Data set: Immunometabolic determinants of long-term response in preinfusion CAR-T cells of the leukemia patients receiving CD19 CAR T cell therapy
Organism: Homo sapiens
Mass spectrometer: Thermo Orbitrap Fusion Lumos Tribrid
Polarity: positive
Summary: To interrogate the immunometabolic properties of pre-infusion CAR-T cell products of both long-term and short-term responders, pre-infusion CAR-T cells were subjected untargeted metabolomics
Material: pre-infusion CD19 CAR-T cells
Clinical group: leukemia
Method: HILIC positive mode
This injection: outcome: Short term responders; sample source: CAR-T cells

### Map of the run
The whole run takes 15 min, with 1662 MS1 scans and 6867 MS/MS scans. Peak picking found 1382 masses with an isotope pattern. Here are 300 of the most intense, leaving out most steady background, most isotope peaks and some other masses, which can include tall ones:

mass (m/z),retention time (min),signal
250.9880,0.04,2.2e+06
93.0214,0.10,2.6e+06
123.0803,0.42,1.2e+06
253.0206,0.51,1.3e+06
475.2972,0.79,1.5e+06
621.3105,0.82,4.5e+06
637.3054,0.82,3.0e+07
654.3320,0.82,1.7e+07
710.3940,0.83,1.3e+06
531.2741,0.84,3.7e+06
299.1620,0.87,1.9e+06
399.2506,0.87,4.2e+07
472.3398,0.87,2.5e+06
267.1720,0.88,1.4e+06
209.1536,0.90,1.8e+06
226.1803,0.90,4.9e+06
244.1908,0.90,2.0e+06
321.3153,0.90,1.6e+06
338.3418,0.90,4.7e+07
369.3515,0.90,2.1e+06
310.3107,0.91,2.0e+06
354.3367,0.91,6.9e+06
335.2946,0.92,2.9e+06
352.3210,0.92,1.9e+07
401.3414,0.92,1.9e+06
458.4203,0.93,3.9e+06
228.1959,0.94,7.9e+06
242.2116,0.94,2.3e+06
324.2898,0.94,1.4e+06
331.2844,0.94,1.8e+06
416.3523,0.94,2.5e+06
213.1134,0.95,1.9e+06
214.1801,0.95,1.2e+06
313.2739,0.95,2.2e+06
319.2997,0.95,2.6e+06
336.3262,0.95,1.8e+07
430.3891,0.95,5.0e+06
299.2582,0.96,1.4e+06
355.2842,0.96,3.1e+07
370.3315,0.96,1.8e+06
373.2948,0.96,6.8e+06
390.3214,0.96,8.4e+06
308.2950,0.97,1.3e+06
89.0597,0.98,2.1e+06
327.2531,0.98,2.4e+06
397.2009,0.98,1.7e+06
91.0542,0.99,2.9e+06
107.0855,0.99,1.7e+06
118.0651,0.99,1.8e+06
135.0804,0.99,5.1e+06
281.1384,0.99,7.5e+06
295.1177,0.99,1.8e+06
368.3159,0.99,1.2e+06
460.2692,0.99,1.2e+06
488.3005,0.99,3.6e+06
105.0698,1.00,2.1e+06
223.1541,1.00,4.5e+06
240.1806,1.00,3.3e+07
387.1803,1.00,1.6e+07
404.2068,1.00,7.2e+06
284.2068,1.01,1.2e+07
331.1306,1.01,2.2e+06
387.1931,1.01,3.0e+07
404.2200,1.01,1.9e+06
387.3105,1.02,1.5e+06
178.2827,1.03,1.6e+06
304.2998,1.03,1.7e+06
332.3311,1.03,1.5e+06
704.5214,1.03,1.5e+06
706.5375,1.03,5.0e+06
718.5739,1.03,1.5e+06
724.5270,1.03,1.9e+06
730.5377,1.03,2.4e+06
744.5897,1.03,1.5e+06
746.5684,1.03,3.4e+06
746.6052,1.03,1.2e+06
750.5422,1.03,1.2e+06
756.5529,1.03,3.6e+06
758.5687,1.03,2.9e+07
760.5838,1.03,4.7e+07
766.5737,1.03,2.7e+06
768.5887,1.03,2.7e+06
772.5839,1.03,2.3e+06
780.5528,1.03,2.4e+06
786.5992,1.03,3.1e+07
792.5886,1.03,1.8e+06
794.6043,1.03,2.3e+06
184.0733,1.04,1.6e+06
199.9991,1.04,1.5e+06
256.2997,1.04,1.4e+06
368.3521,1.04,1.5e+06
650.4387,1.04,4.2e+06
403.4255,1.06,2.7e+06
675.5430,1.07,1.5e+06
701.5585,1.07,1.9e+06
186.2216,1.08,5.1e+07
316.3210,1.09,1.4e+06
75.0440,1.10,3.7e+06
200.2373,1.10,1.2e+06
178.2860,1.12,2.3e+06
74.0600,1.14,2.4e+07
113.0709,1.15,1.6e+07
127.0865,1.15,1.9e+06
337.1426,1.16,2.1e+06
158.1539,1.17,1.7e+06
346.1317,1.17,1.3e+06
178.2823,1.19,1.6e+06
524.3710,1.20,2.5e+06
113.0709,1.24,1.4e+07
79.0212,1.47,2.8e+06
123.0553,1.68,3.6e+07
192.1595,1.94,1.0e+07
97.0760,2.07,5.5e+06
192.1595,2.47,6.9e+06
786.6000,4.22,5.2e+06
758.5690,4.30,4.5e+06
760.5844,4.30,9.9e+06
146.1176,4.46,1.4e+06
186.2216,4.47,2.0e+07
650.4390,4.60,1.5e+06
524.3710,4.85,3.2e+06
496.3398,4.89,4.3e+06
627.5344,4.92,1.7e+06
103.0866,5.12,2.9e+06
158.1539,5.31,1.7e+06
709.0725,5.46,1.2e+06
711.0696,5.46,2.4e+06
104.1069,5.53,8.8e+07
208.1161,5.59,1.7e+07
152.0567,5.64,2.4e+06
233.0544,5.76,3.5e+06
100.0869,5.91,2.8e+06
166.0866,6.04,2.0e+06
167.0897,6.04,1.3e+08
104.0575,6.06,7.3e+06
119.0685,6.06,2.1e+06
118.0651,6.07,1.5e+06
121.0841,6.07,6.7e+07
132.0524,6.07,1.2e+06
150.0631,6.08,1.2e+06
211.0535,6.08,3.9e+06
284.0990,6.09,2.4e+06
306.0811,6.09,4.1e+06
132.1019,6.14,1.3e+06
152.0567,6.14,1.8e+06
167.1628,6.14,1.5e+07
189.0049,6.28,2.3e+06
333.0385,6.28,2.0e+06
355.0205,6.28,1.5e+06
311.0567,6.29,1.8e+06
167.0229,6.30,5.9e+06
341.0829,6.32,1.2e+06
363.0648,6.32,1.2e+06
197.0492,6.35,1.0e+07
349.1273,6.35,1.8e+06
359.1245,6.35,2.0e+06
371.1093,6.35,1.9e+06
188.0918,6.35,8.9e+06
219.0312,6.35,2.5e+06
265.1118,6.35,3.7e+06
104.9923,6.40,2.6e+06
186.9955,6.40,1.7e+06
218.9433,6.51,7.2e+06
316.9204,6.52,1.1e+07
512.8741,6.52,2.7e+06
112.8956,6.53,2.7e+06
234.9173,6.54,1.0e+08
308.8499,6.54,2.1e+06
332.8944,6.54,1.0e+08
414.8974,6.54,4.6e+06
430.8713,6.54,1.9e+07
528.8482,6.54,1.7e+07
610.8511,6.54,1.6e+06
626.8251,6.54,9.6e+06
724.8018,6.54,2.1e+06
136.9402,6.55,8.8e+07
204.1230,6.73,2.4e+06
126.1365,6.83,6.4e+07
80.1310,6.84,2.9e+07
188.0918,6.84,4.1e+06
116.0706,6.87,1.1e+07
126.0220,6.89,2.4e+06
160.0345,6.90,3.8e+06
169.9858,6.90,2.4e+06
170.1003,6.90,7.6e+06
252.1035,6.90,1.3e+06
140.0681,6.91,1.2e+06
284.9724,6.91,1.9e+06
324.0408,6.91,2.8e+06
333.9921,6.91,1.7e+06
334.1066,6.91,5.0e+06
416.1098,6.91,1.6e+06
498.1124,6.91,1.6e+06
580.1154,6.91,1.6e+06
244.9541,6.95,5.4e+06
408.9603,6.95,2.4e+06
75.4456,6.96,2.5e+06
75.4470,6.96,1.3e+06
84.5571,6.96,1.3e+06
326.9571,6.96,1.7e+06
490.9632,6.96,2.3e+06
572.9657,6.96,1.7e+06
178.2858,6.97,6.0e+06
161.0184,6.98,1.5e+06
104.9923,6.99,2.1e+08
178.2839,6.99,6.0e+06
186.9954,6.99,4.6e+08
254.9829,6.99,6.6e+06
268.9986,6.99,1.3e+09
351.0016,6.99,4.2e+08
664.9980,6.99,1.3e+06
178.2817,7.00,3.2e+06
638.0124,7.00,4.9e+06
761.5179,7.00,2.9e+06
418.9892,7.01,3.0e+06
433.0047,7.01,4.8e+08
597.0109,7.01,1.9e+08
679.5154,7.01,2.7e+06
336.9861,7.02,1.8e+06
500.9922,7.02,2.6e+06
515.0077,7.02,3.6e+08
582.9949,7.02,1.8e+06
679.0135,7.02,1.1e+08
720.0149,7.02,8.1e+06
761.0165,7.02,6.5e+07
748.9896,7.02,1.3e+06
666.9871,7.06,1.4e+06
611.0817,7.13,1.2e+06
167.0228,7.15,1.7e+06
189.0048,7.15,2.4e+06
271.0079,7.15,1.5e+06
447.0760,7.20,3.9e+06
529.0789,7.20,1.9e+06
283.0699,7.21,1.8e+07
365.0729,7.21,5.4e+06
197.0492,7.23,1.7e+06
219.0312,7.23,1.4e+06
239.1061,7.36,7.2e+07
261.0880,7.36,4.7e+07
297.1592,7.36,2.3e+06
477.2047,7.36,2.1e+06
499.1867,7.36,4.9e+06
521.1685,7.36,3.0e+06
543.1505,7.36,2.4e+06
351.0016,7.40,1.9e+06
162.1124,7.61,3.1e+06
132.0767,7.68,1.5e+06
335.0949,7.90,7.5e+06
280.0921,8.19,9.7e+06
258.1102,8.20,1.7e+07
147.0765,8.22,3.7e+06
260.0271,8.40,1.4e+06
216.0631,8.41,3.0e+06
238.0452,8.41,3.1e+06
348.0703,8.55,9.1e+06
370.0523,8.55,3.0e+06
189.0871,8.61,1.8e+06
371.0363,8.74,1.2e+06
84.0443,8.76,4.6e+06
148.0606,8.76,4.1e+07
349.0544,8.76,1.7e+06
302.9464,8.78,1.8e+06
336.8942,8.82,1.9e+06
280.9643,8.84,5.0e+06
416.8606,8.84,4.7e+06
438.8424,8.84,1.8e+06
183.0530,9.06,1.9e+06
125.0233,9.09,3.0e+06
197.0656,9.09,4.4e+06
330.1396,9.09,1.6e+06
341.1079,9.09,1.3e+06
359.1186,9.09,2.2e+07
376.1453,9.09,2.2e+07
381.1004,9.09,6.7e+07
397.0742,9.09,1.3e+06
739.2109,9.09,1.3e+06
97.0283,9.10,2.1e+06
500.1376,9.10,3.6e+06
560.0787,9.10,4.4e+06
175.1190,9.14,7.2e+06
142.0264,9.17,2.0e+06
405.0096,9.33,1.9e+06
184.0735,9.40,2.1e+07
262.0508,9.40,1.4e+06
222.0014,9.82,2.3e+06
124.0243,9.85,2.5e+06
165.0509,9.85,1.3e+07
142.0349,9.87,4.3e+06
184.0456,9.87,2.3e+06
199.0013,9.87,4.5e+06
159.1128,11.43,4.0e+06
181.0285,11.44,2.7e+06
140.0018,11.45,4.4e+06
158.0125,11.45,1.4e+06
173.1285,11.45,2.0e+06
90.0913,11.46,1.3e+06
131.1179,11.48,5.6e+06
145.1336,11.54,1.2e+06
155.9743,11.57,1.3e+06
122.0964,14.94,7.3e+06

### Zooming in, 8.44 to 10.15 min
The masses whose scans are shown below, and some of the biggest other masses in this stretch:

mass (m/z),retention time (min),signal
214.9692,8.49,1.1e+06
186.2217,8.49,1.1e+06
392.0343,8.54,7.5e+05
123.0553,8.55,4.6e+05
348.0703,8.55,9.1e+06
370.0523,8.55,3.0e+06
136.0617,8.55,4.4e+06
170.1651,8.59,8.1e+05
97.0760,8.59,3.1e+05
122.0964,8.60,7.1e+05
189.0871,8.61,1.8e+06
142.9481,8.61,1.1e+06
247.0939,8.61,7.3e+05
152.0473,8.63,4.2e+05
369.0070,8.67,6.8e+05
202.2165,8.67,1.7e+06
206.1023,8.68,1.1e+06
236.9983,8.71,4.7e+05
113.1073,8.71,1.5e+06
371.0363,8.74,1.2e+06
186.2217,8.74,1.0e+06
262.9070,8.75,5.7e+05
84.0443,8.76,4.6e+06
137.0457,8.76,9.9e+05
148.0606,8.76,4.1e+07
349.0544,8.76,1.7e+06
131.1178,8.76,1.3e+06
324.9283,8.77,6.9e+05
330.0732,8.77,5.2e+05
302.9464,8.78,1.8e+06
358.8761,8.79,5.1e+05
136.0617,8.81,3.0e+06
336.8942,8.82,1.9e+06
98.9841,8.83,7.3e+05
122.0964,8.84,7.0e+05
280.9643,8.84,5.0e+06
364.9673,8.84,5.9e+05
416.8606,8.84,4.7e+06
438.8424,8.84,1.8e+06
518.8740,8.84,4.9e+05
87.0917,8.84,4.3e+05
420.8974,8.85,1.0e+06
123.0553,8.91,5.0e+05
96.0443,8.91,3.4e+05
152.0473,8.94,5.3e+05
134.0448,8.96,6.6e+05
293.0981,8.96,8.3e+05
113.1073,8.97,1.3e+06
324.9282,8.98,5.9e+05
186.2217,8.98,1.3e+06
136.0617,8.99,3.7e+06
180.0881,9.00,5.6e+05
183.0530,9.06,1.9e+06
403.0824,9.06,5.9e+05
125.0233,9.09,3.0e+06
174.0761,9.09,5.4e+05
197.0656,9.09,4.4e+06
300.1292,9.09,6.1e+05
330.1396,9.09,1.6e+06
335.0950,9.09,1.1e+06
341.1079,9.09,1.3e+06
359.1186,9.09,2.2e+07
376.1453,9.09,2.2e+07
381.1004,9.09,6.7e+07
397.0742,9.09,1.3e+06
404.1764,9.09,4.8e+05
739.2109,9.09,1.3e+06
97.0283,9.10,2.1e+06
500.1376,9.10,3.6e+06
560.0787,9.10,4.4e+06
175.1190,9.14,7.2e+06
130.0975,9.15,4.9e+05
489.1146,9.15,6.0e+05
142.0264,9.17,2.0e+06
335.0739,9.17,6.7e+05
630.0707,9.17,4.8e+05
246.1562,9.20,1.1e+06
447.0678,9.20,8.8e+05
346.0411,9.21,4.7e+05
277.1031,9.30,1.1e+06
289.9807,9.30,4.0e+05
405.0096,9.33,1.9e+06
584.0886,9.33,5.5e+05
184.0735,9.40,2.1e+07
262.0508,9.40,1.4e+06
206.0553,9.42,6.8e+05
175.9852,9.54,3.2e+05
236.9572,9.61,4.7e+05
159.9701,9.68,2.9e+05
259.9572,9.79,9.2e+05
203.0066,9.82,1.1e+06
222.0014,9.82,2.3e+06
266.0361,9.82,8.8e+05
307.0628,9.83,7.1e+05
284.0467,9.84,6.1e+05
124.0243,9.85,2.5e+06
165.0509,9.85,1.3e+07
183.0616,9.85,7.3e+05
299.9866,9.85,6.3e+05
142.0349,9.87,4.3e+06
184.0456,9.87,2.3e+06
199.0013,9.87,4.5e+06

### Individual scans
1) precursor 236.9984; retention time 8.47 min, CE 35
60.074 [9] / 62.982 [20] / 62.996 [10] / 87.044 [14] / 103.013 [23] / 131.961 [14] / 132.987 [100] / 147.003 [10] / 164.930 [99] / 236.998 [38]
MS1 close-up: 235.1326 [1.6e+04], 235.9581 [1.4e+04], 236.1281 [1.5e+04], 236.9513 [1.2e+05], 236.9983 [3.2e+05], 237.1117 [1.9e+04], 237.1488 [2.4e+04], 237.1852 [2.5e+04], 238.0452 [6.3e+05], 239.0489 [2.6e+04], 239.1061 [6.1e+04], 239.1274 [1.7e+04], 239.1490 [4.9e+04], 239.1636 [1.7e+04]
Likely inorganic or metal-containing ion. This scan alone may not settle the call. Confidence 0.78.

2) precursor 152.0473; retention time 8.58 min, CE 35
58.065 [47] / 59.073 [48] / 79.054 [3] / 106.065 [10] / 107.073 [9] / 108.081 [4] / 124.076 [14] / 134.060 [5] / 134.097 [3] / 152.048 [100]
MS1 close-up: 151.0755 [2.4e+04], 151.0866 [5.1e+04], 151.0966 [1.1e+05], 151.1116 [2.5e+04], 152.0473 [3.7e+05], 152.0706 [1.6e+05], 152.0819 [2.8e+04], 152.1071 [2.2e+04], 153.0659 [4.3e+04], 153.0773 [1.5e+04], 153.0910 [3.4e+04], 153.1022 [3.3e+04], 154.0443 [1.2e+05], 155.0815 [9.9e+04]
Composition C6H11KNO+; not identified further. This ion alone may not settle the call. Confidence 0.97.
Annotated peaks:
m/z 58.065 C3H8N+
m/z 79.054 C6H7+
m/z 152.048 C6H11KNO+ precursor

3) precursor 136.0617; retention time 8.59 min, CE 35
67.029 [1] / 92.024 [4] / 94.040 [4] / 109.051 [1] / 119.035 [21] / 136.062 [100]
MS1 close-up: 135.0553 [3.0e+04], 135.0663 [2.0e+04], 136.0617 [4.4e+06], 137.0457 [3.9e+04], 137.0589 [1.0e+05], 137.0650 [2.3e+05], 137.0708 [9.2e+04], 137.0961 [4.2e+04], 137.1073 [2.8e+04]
Level 2: Adenine | C5H5N5 | [M+H]+ | Nc1ncnc2[nH]cnc12 A positional isomer or stereoisomer could give the same spectrum.
Annotated peaks:
m/z 67.029 C3H3N2+
m/z 92.024 C4H2N3+
m/z 94.040 C4H4N3+
m/z 109.051 C4H5N4+
m/z 119.035 C5H3N4+
m/z 136.062 C5H6N5+ precursor

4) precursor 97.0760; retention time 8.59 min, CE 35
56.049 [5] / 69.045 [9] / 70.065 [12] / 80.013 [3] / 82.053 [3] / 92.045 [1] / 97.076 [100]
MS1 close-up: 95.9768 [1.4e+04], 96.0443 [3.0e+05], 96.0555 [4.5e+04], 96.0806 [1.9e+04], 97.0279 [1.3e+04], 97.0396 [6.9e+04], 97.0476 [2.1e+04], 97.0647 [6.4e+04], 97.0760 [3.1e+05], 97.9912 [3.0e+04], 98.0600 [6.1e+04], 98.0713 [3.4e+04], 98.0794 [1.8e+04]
Composition C5H9N2+; not identified further. Confidence 1.00.
Annotated peaks:
m/z 56.049 C3H6N+
m/z 69.045 C3H5N2+
m/z 70.065 C4H8N+
m/z 97.076 C5H9N2+ precursor

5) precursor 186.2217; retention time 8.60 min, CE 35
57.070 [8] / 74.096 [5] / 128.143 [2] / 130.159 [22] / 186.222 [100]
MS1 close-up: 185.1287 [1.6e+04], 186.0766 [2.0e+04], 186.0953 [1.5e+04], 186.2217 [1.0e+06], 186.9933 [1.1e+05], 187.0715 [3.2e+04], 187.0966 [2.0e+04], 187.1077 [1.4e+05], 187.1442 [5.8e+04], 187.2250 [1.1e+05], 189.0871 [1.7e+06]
Composition C12H28N+; not identified further. Confidence 1.00. Likely class: Organonitrogen compounds.
Annotated peaks:
m/z 57.070 C4H9+
m/z 74.096 C4H12N+
m/z 128.143 C8H18N+
m/z 130.159 C8H20N+
m/z 186.222 C12H28N+ precursor

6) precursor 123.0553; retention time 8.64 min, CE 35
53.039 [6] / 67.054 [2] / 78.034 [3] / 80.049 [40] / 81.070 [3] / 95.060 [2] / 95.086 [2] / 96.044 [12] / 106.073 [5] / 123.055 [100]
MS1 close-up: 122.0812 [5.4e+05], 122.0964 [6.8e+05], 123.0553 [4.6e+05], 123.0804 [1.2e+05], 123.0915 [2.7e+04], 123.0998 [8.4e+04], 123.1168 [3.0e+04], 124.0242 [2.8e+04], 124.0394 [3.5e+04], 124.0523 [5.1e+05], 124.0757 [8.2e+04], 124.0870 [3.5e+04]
Level 3: C6H6N2O | [M+H]+ | Nicotinamide or isomer | NC(=O)c1cccnc1.
Annotated peaks:
m/z 53.039 C4H5+
m/z 78.034 C5H4N+
m/z 80.049 C5H6N+
m/z 96.044 C5H6NO+
m/z 123.055 C6H7N2O+ precursor

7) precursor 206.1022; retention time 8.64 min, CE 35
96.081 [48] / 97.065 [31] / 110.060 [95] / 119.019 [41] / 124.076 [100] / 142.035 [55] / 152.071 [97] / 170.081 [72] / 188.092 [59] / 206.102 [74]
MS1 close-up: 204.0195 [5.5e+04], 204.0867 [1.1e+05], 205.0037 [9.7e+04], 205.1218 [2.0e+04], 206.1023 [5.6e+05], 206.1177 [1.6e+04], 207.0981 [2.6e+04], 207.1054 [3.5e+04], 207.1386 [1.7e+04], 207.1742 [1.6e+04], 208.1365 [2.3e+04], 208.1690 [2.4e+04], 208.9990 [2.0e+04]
Ion C8H16NO5+, likely [M+H]+ of C8H15NO5; structure open. Confidence 0.99.
Annotated peaks:
m/z 96.081 C6H10N+
m/z 97.065 C6H9O+
m/z 110.060 C6H8NO+
m/z 124.076 C7H10NO+
m/z 152.071 C8H10NO2+
m/z 170.081 C8H12NO3+
m/z 188.092 C8H14NO4+
m/z 206.102 C8H16NO5+ precursor
Ranked candidates for C8H15NO5 [M+H]+:
NC(CCC(=O)O)C(O)CCC(=O)O (in silico), p=0.06
3-amino-4-hydroxyoctanedioic acid, NC(CC(=O)O)C(O)CCCC(=O)O, p=0.03
NC(CCCC(=O)O)C(O)CC(=O)O (in silico), p=0.03
other, p=0.88

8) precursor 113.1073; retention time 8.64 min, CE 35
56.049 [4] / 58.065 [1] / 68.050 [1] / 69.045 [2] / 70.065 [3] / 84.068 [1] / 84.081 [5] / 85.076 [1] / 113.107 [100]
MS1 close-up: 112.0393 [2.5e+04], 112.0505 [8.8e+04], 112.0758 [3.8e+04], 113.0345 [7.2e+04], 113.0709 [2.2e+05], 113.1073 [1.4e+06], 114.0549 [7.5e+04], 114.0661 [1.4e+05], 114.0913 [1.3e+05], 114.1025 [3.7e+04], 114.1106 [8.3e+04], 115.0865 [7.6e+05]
Level 2: 1,4-Diazabicyclo[2.2.2]octane | C6H12N2 | [M+H]+ | C1CN2CCN1CC2.
Annotated peaks:
m/z 56.049 C3H6N+
m/z 58.065 C3H8N+
m/z 70.065 C4H8N+
m/z 84.081 C5H10N+
m/z 113.107 C6H13N2+ precursor

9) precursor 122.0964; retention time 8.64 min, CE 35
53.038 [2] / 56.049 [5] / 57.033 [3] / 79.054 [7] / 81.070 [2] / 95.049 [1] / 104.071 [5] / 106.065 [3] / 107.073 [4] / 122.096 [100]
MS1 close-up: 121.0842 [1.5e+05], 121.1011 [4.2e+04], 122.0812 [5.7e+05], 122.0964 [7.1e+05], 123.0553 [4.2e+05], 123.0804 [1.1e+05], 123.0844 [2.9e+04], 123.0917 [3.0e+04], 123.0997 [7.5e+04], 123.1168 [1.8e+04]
Ion C8H12N+, likely [M+H]+ of C8H11N; structure open. Confidence 0.96. Likely class: Pyridines and derivatives.
Annotated peaks:
m/z 53.038 C4H5+
m/z 56.049 C3H6N+
m/z 79.054 C6H7+
m/z 81.070 C6H9+
m/z 106.065 C7H8N+
m/z 107.073 C7H9N+•
m/z 122.096 C8H12N+ precursor
Ranked candidates for C8H11N [M+H]+:
2,4,6-Trimethylpyridine, Cc1cc(C)nc(C)c1, p=0.40
2,3,6-trimethylpyridine, Cc1ccc(C)c(C)n1, p=0.06
other, p=0.54

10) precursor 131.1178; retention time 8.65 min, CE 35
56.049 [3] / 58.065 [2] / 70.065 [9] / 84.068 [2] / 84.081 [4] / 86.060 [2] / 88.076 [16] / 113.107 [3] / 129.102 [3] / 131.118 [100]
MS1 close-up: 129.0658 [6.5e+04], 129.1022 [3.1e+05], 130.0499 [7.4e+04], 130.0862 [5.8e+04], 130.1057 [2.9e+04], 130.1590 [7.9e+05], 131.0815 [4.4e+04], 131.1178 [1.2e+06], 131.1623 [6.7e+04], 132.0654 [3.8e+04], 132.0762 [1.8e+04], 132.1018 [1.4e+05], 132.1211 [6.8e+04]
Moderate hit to 1-Piperazineethanol, OCCN1CCNCC1; C6H14N2O as [M+H]+. The formula is firmer than the structure.
Annotated peaks:
m/z 56.049 C3H6N+
m/z 58.065 C3H8N+
m/z 70.065 C4H8N+
m/z 84.081 C5H10N+
m/z 88.076 C4H10NO+
m/z 113.107 C6H13N2+
m/z 131.118 C6H15N2O+ precursor

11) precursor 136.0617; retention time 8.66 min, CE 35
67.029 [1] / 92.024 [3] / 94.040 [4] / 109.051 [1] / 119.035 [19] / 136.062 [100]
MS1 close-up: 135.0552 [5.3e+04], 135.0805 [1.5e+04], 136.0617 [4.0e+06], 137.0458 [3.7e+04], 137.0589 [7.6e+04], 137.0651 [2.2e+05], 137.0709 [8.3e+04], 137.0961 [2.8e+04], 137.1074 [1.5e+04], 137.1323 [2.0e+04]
C5H5N5, seen as [M+H]+. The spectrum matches Adenine, Nc1ncnc2[nH]cnc12 (MSI level 2).
Annotated peaks:
m/z 67.029 C3H3N2+
m/z 92.024 C4H2N3+
m/z 94.040 C4H4N3+
m/z 109.051 C4H5N4+
m/z 119.035 C5H3N4+
m/z 136.062 C5H6N5+ precursor

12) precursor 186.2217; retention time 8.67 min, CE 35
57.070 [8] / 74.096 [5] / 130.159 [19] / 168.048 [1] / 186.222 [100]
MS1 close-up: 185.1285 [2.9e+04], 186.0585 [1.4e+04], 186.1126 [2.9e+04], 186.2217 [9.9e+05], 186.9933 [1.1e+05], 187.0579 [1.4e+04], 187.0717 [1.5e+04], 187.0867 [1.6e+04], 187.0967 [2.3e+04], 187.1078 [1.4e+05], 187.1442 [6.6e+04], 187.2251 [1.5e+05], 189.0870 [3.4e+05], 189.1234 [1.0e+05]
Composition C12H28N+; not identified further. Confidence 1.00. Likely class: Organonitrogen compounds.
Annotated peaks:
m/z 57.070 C4H9+
m/z 74.096 C4H12N+
m/z 130.159 C8H20N+
m/z 186.222 C12H28N+ precursor

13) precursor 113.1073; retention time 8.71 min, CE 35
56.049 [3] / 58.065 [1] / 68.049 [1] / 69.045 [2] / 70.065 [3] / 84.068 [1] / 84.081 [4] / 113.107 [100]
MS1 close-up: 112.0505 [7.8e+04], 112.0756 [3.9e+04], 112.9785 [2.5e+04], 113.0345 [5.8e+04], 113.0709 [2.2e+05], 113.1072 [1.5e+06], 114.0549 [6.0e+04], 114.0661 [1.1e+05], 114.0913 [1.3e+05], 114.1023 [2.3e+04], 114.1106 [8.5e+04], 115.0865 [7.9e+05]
Putatively 1,4-Diazabicyclo[2.2.2]octane (C6H12N2, [M+H]+): C1CN2CCN1CC2. Class: Organoheterocyclic compounds > Diazinanes.
Annotated peaks:
m/z 56.049 C3H6N+
m/z 58.065 C3H8N+
m/z 70.065 C4H8N+
m/z 84.081 C5H10N+
m/z 113.107 C6H13N2+ precursor

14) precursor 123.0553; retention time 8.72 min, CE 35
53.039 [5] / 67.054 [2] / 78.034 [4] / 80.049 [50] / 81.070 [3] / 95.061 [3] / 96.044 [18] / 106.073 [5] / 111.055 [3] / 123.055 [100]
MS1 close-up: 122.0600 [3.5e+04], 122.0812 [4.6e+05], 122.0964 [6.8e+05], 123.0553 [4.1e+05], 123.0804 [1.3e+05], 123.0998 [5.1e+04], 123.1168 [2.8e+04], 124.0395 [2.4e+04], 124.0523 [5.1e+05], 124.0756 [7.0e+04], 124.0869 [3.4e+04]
Nicotinamide, C6H6N2O, [M+H]+, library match (level 2). SMILES NC(=O)c1cccnc1 Alternative with the same formula: Isonicotinamide (NC(=O)c1ccncc1).
Annotated peaks:
m/z 53.039 C4H5+
m/z 78.034 C5H4N+
m/z 80.049 C5H6N+
m/z 96.044 C5H6NO+
m/z 123.055 C6H7N2O+ precursor

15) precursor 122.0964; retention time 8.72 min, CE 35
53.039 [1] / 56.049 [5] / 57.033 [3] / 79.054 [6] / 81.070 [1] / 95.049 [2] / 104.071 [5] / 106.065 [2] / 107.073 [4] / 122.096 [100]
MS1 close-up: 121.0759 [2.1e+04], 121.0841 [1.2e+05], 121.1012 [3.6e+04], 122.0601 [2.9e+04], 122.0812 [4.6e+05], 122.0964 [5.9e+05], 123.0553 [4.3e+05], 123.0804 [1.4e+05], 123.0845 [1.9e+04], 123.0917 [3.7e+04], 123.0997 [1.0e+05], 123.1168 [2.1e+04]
Ion C8H12N+, likely [M+H]+ of C8H11N; structure open. Confidence 0.95. Likely class: Pyridines and derivatives.
Annotated peaks:
m/z 53.039 C4H5+
m/z 56.049 C3H6N+
m/z 79.054 C6H7+
m/z 81.070 C6H9+
m/z 106.065 C7H8N+
m/z 107.073 C7H9N+•
m/z 122.096 C8H12N+ precursor
Ranked candidates for C8H11N [M+H]+:
2,4,6-Trimethylpyridine, Cc1cc(C)nc(C)c1, p=0.40
2,3,6-trimethylpyridine, Cc1ccc(C)c(C)n1, p=0.06
other, p=0.54

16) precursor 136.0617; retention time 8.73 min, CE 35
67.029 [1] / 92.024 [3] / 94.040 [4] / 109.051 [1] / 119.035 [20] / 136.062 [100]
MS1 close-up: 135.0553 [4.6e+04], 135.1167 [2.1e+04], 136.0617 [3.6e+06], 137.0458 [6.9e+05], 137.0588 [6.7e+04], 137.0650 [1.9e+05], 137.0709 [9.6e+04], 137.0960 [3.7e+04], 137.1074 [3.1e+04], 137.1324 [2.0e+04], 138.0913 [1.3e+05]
[M+H]+ of Adenine (C5H5N5); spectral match. Nc1ncnc2[nH]cnc12.
Annotated peaks:
m/z 67.029 C3H3N2+
m/z 92.024 C4H2N3+
m/z 94.040 C4H4N3+
m/z 109.051 C4H5N4+
m/z 119.035 C5H3N4+
m/z 136.062 C5H6N5+ precursor

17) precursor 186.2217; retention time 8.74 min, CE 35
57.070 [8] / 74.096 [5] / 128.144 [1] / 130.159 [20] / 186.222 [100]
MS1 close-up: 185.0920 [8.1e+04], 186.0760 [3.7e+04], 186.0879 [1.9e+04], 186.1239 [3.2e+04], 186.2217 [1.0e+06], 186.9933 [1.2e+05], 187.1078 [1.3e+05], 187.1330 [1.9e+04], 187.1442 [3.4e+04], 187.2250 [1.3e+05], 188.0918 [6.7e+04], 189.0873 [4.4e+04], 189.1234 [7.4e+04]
Composition C12H28N+; not identified further. Confidence 1.00. Likely class: Organonitrogen compounds.
Annotated peaks:
m/z 57.070 C4H9+
m/z 74.096 C4H12N+
m/z 128.144 C8H18N+
m/z 130.159 C8H20N+
m/z 186.222 C12H28N+ precursor

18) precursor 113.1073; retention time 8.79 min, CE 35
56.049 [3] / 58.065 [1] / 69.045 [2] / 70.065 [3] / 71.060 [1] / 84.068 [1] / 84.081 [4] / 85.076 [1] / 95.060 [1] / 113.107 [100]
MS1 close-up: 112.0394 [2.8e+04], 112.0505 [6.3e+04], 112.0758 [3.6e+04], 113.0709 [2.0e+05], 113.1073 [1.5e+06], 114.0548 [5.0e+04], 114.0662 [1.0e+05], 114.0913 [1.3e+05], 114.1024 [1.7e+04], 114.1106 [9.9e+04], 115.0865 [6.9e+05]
1,4-Diazabicyclo[2.2.2]octane, C6H12N2, [M+H]+, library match (level 2). SMILES C1CN2CCN1CC2. Class: Diazinanes.
Annotated peaks:
m/z 56.049 C3H6N+
m/z 58.065 C3H8N+
m/z 70.065 C4H8N+
m/z 84.081 C5H10N+
m/z 113.107 C6H13N2+ precursor

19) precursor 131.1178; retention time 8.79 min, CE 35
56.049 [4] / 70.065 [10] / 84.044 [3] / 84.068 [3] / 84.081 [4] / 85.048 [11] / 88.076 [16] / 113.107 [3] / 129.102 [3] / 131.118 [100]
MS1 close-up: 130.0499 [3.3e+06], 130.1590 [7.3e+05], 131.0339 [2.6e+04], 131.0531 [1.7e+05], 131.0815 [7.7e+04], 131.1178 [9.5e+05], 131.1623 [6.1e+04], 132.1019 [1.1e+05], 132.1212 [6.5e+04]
Composition C6H15N2O+; not identified further. Confidence 1.00. Likely class: Diazinanes. Possibly formed in the source.
Annotated peaks:
m/z 56.049 C3H6N+
m/z 70.065 C4H8N+
m/z 84.081 C5H10N+
m/z 88.076 C4H10NO+
m/z 113.107 C6H13N2+
m/z 131.118 C6H15N2O+ precursor

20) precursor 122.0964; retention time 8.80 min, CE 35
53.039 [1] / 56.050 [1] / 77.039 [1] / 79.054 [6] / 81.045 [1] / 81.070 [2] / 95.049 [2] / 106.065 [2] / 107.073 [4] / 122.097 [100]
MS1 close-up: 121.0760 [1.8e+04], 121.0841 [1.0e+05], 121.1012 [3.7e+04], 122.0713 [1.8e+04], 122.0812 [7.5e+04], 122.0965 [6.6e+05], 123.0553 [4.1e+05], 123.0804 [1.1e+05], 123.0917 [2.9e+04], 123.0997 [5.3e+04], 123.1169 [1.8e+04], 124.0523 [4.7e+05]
Composition C8H12N+; not identified further. Confidence 1.00.
Annotated peaks:
m/z 53.039 C4H5+
m/z 56.050 C3H6N+
m/z 77.039 C6H5+
m/z 79.054 C6H7+
m/z 81.070 C6H9+
m/z 106.065 C7H8N+
m/z 107.073 C7H9N+•
m/z 122.097 C8H12N+ precursor

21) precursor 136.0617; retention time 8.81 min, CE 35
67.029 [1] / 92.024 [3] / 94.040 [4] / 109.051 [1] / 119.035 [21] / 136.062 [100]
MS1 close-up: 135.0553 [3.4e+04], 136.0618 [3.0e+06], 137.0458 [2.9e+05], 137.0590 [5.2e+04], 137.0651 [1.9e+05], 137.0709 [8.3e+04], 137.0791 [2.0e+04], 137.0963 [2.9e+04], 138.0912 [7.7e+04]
C5H5N5, seen as [M+H]+. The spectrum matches Adenine, Nc1ncnc2[nH]cnc12 (MSI level 2).
Annotated peaks:
m/z 67.029 C3H3N2+
m/z 92.024 C4H2N3+
m/z 94.040 C4H4N3+
m/z 109.051 C4H5N4+
m/z 119.035 C5H3N4+
m/z 136.062 C5H6N5+ precursor

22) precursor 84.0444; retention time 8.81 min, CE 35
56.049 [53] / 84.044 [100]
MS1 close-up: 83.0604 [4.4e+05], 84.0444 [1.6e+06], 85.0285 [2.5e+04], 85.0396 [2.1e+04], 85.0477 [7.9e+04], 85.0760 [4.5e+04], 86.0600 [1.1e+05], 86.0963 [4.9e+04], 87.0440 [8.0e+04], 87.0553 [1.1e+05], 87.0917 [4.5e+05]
Composition C4H6NO+; not identified further. Possibly formed in the source. Confidence 0.97.
Annotated peaks:
m/z 56.049 C3H6N+
m/z 84.044 C4H6NO+ precursor

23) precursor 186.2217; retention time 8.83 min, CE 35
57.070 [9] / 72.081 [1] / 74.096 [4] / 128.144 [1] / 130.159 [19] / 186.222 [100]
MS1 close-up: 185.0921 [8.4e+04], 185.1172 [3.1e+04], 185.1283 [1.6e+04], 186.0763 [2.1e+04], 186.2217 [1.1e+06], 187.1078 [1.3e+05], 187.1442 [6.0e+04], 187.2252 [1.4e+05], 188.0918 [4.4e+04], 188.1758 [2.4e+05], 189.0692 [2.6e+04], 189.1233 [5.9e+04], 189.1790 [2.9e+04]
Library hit: Tributylamine; C12H27N; [M+H]+; CCCCN(CCCC)CCCC.
Annotated peaks:
m/z 57.070 C4H9+ (piece *CCCC)
m/z 72.081 C4H10N+
m/z 74.096 C4H12N+
m/z 128.144 C8H18N+ (piece *N(CCCC)CCCC)
m/z 130.159 C8H20N+ (piece *N(CCCC)CCCC)
m/z 186.222 C12H28N+ precursor

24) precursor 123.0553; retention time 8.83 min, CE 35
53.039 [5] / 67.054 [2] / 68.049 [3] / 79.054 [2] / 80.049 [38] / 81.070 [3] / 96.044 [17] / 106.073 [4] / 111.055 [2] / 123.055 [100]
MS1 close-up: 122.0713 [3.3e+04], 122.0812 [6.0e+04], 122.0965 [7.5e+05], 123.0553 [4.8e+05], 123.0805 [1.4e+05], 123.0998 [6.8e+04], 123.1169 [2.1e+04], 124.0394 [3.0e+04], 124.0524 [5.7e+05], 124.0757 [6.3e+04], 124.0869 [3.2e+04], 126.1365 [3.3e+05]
Putatively Nicotinamide (C6H6N2O, [M+H]+): NC(=O)c1cccnc1.
Annotated peaks:
m/z 53.039 C4H5+
m/z 68.049 C4H6N+
m/z 80.049 C5H6N+
m/z 96.044 C5H6NO+
m/z 123.055 C6H7N2O+ precursor

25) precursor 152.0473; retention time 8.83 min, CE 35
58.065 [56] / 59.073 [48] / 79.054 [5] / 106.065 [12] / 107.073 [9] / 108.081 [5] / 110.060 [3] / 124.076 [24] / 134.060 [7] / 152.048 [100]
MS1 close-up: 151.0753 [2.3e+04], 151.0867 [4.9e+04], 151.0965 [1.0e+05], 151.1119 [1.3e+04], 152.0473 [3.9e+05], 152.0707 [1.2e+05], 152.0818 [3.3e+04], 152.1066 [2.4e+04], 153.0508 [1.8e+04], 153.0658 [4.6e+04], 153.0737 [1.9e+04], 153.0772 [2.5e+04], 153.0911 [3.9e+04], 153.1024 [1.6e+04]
Composition C6H11KNO+; not identified further. This ion alone may not settle the call. Confidence 0.98.
Annotated peaks:
m/z 58.065 C3H8N+
m/z 79.054 C6H7+
m/z 152.048 C6H11KNO+ precursor

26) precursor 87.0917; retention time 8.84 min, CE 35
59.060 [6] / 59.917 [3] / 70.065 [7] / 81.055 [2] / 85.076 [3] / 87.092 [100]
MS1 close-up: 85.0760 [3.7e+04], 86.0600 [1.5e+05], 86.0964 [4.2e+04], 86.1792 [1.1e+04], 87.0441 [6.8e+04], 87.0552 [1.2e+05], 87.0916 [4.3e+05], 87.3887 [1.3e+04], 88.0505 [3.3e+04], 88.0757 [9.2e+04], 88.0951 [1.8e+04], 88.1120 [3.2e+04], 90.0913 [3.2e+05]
Ion C4H11N2+, likely [M+H]+ of C4H10N2; structure open. Confidence 0.77.
Annotated peaks:
m/z 59.060 C2H7N2+
m/z 70.065 C4H8N+
m/z 87.092 C4H11N2+ precursor
Ranked candidates for C4H10N2 [M+H]+:
1-ethenyl-1-ethylhydrazine, C=CN(N)CC, p=0.12
1-methyl-1-prop-1-en-2-ylhydrazine, C=C(C)N(C)N, p=0.08
(3-methylaziridin-2-yl)methanamine, CC1NC1CN, p=0.05
other, p=0.75

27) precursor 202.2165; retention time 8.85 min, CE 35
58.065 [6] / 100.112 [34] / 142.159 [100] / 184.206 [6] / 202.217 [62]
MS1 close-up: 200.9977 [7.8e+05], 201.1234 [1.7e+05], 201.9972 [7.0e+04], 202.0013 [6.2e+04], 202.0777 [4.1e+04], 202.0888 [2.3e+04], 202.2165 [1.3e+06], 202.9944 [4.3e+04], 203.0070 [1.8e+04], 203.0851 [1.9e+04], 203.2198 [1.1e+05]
Ion C12H28NO+, likely [M+H]+ of C12H27NO; structure open. Confidence 0.96.
Annotated peaks:
m/z 58.065 C3H8N+
m/z 100.112 C6H14N+
m/z 142.159 C9H20N+
m/z 184.206 C12H26N+
m/z 202.217 C12H28NO+ precursor
Ranked candidates for C12H27NO [M+H]+:
4-(dibutylamino)butan-2-ol, CCCCN(CCCC)CCC(C)O (in silico), p=0.16
other, p=0.84

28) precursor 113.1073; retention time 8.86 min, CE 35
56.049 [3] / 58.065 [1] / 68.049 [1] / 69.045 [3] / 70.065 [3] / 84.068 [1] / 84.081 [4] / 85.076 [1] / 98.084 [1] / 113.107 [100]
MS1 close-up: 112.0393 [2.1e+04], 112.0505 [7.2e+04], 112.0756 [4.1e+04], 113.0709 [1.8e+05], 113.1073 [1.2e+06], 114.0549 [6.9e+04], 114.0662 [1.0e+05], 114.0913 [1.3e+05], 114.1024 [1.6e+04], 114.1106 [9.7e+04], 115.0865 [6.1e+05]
Formula C6H12N2, ion [M+H]+. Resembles 1,4-Diazabicyclo[2.2.2]octane (C1CN2CCN1CC2) but not peak for peak; possibly an isomer. Class: Organoheterocyclic compounds > Diazinanes.
Annotated peaks:
m/z 56.049 C3H6N+
m/z 58.065 C3H8N+
m/z 70.065 C4H8N+
m/z 84.081 C5H10N+
m/z 113.107 C6H13N2+ precursor

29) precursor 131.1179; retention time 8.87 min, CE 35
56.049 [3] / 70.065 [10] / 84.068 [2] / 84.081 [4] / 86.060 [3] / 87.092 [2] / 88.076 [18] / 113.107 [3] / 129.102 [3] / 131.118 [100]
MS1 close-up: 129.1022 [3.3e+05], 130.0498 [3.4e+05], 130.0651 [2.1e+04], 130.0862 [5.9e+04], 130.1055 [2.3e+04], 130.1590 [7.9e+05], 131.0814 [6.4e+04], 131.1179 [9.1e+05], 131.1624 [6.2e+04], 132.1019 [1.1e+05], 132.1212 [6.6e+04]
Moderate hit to 1-Piperazineethanol, C(CO)N1CCNCC1; C6H14N2O as [M+H]+. The formula is firmer than the structure.
Annotated peaks:
m/z 56.049 C3H6N+
m/z 70.065 C4H8N+
m/z 84.081 C5H10N+
m/z 88.076 C4H10NO+
m/z 113.107 C6H13N2+
m/z 131.118 C6H15N2O+ precursor

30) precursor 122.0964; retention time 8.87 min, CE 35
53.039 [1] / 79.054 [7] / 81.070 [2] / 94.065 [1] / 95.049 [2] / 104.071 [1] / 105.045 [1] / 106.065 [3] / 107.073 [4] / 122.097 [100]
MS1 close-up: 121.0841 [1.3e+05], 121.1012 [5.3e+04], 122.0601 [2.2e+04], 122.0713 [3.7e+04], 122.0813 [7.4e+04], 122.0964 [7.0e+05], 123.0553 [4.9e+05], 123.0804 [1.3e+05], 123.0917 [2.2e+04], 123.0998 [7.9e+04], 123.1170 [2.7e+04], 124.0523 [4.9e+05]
Ion C8H12N+, likely [M+H]+ of C8H11N; structure open. Confidence 0.98. Likely class: Pyridines and derivatives.
Annotated peaks:
m/z 53.039 C4H5+
m/z 79.054 C6H7+
m/z 81.070 C6H9+
m/z 94.065 C6H8N+
m/z 106.065 C7H8N+
m/z 107.073 C7H9N+•
m/z 122.097 C8H12N+ precursor
Ranked candidates for C8H11N [M+H]+:
2,4,6-Trimethylpyridine, Cc1cc(C)nc(C)c1, p=0.41
2,3,6-trimethylpyridine, Cc1ccc(C)c(C)n1, p=0.06
other, p=0.53

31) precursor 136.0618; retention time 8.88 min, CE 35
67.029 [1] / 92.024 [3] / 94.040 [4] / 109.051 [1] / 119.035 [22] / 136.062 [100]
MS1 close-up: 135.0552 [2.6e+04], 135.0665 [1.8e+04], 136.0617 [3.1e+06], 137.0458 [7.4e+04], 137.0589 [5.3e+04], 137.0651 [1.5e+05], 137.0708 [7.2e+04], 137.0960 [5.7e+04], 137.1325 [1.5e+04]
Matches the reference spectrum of Adenine. Formula C5H5N5, ion [M+H]+, structure Nc1ncnc2[nH]cnc12. Class: Imidazopyrimidines.
Annotated peaks:
m/z 67.029 C3H3N2+
m/z 92.024 C4H2N3+
m/z 94.040 C4H4N3+
m/z 109.051 C4H5N4+
m/z 119.035 C5H3N4+
m/z 136.062 C5H6N5+ precursor

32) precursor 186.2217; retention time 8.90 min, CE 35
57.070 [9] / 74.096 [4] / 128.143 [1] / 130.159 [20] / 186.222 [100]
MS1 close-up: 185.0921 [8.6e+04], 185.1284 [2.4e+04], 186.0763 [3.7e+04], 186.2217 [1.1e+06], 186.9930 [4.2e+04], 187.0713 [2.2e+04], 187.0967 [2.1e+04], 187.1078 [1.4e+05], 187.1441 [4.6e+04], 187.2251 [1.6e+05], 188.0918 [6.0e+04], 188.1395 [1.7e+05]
Composition C12H28N+; not identified further. Confidence 1.00. Likely class: Organonitrogen compounds.
Annotated peaks:
m/z 57.070 C4H9+
m/z 74.096 C4H12N+
m/z 128.143 C8H18N+
m/z 130.159 C8H20N+
m/z 186.222 C12H28N+ precursor

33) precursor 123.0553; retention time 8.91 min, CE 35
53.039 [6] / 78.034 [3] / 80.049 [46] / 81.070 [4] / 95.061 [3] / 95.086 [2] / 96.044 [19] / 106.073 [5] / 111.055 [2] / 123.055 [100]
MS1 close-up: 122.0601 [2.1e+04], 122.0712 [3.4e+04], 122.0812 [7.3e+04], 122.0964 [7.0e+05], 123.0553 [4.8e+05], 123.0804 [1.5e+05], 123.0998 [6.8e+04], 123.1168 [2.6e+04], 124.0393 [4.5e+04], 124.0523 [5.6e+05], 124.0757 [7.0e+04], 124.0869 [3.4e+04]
Putatively Nicotinamide (C6H6N2O, [M+H]+): c1ccc(C(N)=O)cn1 Ambiguous: Isonicotinamide (NC(=O)c1ccncc1) fits too.
Annotated peaks:
m/z 53.039 C4H5+
m/z 78.034 C5H4N+
m/z 80.049 C5H6N+
m/z 96.044 C5H6NO+
m/z 123.055 C6H7N2O+ precursor

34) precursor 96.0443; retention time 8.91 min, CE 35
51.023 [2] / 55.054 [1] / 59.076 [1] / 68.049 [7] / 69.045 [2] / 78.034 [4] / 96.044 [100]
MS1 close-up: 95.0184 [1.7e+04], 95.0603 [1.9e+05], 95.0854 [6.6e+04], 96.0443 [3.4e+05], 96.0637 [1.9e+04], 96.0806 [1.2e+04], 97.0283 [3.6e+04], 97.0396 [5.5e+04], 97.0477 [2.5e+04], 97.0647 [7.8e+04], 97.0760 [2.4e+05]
Composition C5H6NO+; not identified further. Possibly formed in the source. Confidence 1.00.
Annotated peaks:
m/z 51.023 C4H3+
m/z 68.049 C4H6N+
m/z 78.034 C5H4N+
m/z 96.044 C5H6NO+ precursor

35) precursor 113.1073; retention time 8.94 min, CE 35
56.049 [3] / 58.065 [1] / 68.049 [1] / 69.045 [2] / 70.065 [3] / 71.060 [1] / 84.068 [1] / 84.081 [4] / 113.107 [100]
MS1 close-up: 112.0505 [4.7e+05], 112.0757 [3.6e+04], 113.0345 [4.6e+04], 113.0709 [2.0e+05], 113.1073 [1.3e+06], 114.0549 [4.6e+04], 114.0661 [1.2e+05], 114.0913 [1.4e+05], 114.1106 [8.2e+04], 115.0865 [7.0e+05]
1,4-Diazabicyclo[2.2.2]octane, C6H12N2, [M+H]+, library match (level 2). SMILES C1CN2CCN1CC2. Compound class: Diazinanes.
Annotated peaks:
m/z 56.049 C3H6N+
m/z 58.065 C3H8N+
m/z 70.065 C4H8N+
m/z 84.081 C5H10N+
m/z 113.107 C6H13N2+ precursor

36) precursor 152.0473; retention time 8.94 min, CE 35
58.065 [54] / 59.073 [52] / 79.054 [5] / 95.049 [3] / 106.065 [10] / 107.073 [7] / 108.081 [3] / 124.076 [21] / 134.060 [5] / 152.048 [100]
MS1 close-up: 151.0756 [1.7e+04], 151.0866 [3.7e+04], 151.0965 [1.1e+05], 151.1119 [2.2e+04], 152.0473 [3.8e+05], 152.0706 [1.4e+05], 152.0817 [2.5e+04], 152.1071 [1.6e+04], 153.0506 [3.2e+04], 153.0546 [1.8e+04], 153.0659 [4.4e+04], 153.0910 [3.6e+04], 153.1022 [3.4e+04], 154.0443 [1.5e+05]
Composition C6H11KNO+; not identified further. This ion alone may not settle the call. Confidence 0.98.
Annotated peaks:
m/z 58.065 C3H8N+
m/z 79.054 C6H7+
m/z 95.049 C6H7O+
m/z 152.048 C6H11KNO+ precursor

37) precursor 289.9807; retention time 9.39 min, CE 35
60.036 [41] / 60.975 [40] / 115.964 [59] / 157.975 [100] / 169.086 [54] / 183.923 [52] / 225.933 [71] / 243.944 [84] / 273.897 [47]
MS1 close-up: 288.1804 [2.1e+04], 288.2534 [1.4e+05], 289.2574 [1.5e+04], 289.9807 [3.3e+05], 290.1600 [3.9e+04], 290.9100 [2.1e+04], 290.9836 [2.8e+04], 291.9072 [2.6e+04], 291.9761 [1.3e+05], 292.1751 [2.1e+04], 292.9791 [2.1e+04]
Likely inorganic or metal-containing ion. Confidence 0.65.

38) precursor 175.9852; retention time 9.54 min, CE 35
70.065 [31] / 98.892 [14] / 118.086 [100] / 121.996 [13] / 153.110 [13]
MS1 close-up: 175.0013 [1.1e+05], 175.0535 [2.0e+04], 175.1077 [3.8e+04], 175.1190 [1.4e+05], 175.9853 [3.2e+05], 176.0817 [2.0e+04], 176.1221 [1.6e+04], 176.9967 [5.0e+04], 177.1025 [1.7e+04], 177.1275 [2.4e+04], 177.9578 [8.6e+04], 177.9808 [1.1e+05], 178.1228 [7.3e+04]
No confident match or formula.

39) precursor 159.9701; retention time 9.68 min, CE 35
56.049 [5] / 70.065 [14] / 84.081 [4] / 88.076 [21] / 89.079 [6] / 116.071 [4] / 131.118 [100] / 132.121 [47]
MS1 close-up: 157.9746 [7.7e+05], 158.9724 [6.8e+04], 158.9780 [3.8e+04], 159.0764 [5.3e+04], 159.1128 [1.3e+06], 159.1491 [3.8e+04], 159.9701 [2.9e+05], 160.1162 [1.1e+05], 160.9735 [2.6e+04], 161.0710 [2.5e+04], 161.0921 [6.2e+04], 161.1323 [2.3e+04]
Unassigned.

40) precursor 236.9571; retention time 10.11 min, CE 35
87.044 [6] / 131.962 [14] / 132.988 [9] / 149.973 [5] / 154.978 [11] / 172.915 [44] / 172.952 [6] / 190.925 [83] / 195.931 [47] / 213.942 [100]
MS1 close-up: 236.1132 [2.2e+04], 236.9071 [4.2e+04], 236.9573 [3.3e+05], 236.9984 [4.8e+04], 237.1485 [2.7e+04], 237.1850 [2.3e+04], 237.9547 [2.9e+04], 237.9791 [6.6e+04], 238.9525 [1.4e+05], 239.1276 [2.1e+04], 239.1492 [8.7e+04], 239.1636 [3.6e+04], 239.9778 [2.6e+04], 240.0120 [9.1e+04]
Likely inorganic or metal-containing ion. Confidence 0.80.

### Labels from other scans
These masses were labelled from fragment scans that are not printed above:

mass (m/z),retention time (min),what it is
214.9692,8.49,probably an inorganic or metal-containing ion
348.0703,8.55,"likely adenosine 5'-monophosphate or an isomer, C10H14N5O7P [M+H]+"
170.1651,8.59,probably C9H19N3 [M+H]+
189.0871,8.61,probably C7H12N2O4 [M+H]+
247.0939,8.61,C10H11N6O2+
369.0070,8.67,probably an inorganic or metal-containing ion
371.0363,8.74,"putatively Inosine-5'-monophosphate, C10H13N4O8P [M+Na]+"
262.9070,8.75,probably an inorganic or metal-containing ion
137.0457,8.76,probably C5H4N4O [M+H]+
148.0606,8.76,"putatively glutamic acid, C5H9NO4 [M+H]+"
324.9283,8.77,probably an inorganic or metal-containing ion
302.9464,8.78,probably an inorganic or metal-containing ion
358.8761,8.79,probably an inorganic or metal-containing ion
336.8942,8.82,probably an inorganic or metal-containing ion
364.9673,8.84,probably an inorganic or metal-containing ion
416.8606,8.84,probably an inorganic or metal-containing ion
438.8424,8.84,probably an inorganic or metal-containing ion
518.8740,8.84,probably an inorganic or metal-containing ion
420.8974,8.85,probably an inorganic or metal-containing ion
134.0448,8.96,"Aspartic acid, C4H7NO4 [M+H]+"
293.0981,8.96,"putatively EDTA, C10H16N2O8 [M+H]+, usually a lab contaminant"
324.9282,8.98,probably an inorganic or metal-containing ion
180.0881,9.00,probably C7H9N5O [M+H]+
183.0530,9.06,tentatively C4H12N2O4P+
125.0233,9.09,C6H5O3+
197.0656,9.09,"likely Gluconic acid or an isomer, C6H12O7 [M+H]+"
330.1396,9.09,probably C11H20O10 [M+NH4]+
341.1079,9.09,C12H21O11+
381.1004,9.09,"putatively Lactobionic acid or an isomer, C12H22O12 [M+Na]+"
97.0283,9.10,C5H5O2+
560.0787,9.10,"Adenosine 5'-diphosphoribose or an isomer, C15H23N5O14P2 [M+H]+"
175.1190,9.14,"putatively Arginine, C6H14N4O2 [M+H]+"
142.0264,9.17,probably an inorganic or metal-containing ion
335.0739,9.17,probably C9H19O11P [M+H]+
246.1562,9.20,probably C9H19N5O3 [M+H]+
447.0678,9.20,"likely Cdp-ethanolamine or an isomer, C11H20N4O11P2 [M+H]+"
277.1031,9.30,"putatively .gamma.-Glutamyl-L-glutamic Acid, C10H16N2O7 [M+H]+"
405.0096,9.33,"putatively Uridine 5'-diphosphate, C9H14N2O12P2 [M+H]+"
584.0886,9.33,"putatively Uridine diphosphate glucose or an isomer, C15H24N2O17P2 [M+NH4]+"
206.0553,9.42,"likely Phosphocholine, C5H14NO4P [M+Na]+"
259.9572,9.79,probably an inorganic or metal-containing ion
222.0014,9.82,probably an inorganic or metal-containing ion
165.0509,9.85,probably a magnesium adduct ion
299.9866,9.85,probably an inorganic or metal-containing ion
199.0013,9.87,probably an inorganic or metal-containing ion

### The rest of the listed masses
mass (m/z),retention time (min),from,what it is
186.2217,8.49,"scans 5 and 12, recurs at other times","C12H28N+ (perhaps background, or a peak's tail)"
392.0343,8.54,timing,probably [M+2Na-H]+ of the molecule that gives 348.0703 (likely adenosine 5'-monophosphate or an isomer)
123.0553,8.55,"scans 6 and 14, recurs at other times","putatively Nicotinamide or an isomer, C6H6N2O [M+H]+ (perhaps background, or a peak's tail)"
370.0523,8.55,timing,probably [M+Na]+ of the molecule that gives 348.0703 (likely adenosine 5'-monophosphate or an isomer)
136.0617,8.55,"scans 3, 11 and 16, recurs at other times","putatively Adenine, C5H5N5 [M+H]+ (perhaps background, or a peak's tail)"
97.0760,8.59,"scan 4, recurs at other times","C5H9N2+ (perhaps background, or a peak's tail)"
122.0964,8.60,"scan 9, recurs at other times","probably C8H11N [M+H]+ (perhaps background, or a peak's tail)"
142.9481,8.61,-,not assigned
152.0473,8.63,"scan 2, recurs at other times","probably C6H11KNO+ (perhaps background, or a peak's tail)"
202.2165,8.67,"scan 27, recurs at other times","probably C12H27NO [M+H]+ (perhaps background, or a peak's tail)"
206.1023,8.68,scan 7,probably C8H15NO5 [M+H]+
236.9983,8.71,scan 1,probably an inorganic or metal-containing ion
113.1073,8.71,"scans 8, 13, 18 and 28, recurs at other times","putatively 1,4-Diazabicyclo[2.2.2]octane, C6H12N2 [M+H]+, usually a lab contaminant (perhaps background, or a peak's tail)"
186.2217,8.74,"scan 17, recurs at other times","C12H28N+ (perhaps background, or a peak's tail)"
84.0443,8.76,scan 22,C4H6NO+
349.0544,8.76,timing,probably [M+H]+ of the molecule that gives 371.0363 (putatively Inosine-5'-monophosphate)
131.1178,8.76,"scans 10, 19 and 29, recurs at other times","tentatively 1-Piperazineethanol or an isomer, C6H14N2O [M+H]+, usually a lab contaminant (perhaps background, or a peak's tail)"
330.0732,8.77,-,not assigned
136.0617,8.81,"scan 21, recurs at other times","putatively Adenine, C5H5N5 [M+H]+ (perhaps background, or a peak's tail)"
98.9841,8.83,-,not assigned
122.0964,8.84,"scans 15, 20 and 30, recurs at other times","probably C8H11N [M+H]+ (perhaps background, or a peak's tail)"
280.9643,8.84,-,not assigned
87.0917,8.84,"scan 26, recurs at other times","probably C4H10N2 [M+H]+ (perhaps background, or a peak's tail)"
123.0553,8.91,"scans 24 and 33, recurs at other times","putatively Nicotinamide, C6H6N2O [M+H]+ (perhaps background, or a peak's tail)"
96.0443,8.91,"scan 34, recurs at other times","C5H6NO+ (perhaps background, or a peak's tail)"
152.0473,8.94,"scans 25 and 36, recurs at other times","probably C6H11KNO+ (perhaps background, or a peak's tail)"
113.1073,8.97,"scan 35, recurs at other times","putatively 1,4-Diazabicyclo[2.2.2]octane, C6H12N2 [M+H]+, usually a lab contaminant (perhaps background, or a peak's tail)"
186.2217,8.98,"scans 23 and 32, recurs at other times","putatively Tributylamine, C12H27N [M+H]+, usually a lab contaminant (perhaps background, or a peak's tail)"
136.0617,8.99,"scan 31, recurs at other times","putatively Adenine, C5H5N5 [M+H]+ (perhaps background, or a peak's tail)"
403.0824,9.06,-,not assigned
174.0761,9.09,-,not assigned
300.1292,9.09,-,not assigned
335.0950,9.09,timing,probably [M+Na]+ of the molecule that gives 330.1396 (C11H20O10)
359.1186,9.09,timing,probably [M+H]+ of the molecule that gives 381.1004 (putatively Lactobionic acid or an isomer)
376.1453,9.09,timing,probably [M+NH4]+ of the molecule that gives 381.1004 (putatively Lactobionic acid or an isomer)
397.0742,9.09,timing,probably [M+K]+ of the molecule that gives 381.1004 (putatively Lactobionic acid or an isomer)
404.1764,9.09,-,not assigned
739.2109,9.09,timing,probably [2M+Na]+ of the molecule that gives 381.1004 (putatively Lactobionic acid or an isomer)
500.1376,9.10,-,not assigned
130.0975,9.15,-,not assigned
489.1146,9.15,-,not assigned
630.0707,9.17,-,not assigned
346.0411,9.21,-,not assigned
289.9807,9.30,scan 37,probably an inorganic or metal-containing ion
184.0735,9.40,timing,probably [M+H]+ of the molecule that gives 206.0553 (likely Phosphocholine)
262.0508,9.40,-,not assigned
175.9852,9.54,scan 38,not assigned
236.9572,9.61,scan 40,probably an inorganic or metal-containing ion
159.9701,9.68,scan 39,not assigned
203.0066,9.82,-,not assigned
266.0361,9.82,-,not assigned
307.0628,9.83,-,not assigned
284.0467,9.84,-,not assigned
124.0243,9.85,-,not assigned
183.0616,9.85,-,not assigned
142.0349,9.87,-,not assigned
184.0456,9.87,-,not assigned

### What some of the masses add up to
- At 8.55 min, 3 masses probably come from one molecule, likely adenosine 5'-monophosphate or an isomer (C10H14N5O7P): 348.0703 [M+H]+, 370.0523 [M+Na]+ and 392.0343 [M+2Na-H]+.
- At 8.74 min, 2 masses probably come from one molecule, putatively Inosine-5'-monophosphate (C10H13N4O8P): 371.0363 [M+Na]+ and 349.0544 [M+H]+.
- At 9.09 min, 5 masses probably come from one molecule, putatively Lactobionic acid or an isomer (C12H22O12): 381.1004 [M+Na]+, 359.1186 [M+H]+, 376.1453 [M+NH4]+, 397.0742 [M+K]+ and 739.2109 [2M+Na]+.
- At 9.09 min, 2 masses probably come from one molecule, C11H20O10: 330.1396 [M+NH4]+ and 335.0950 [M+Na]+.
- At 9.42 min, 2 masses probably come from one molecule, likely Phosphocholine (C5H14NO4P): 206.0553 [M+Na]+ and 184.0735 [M+H]+.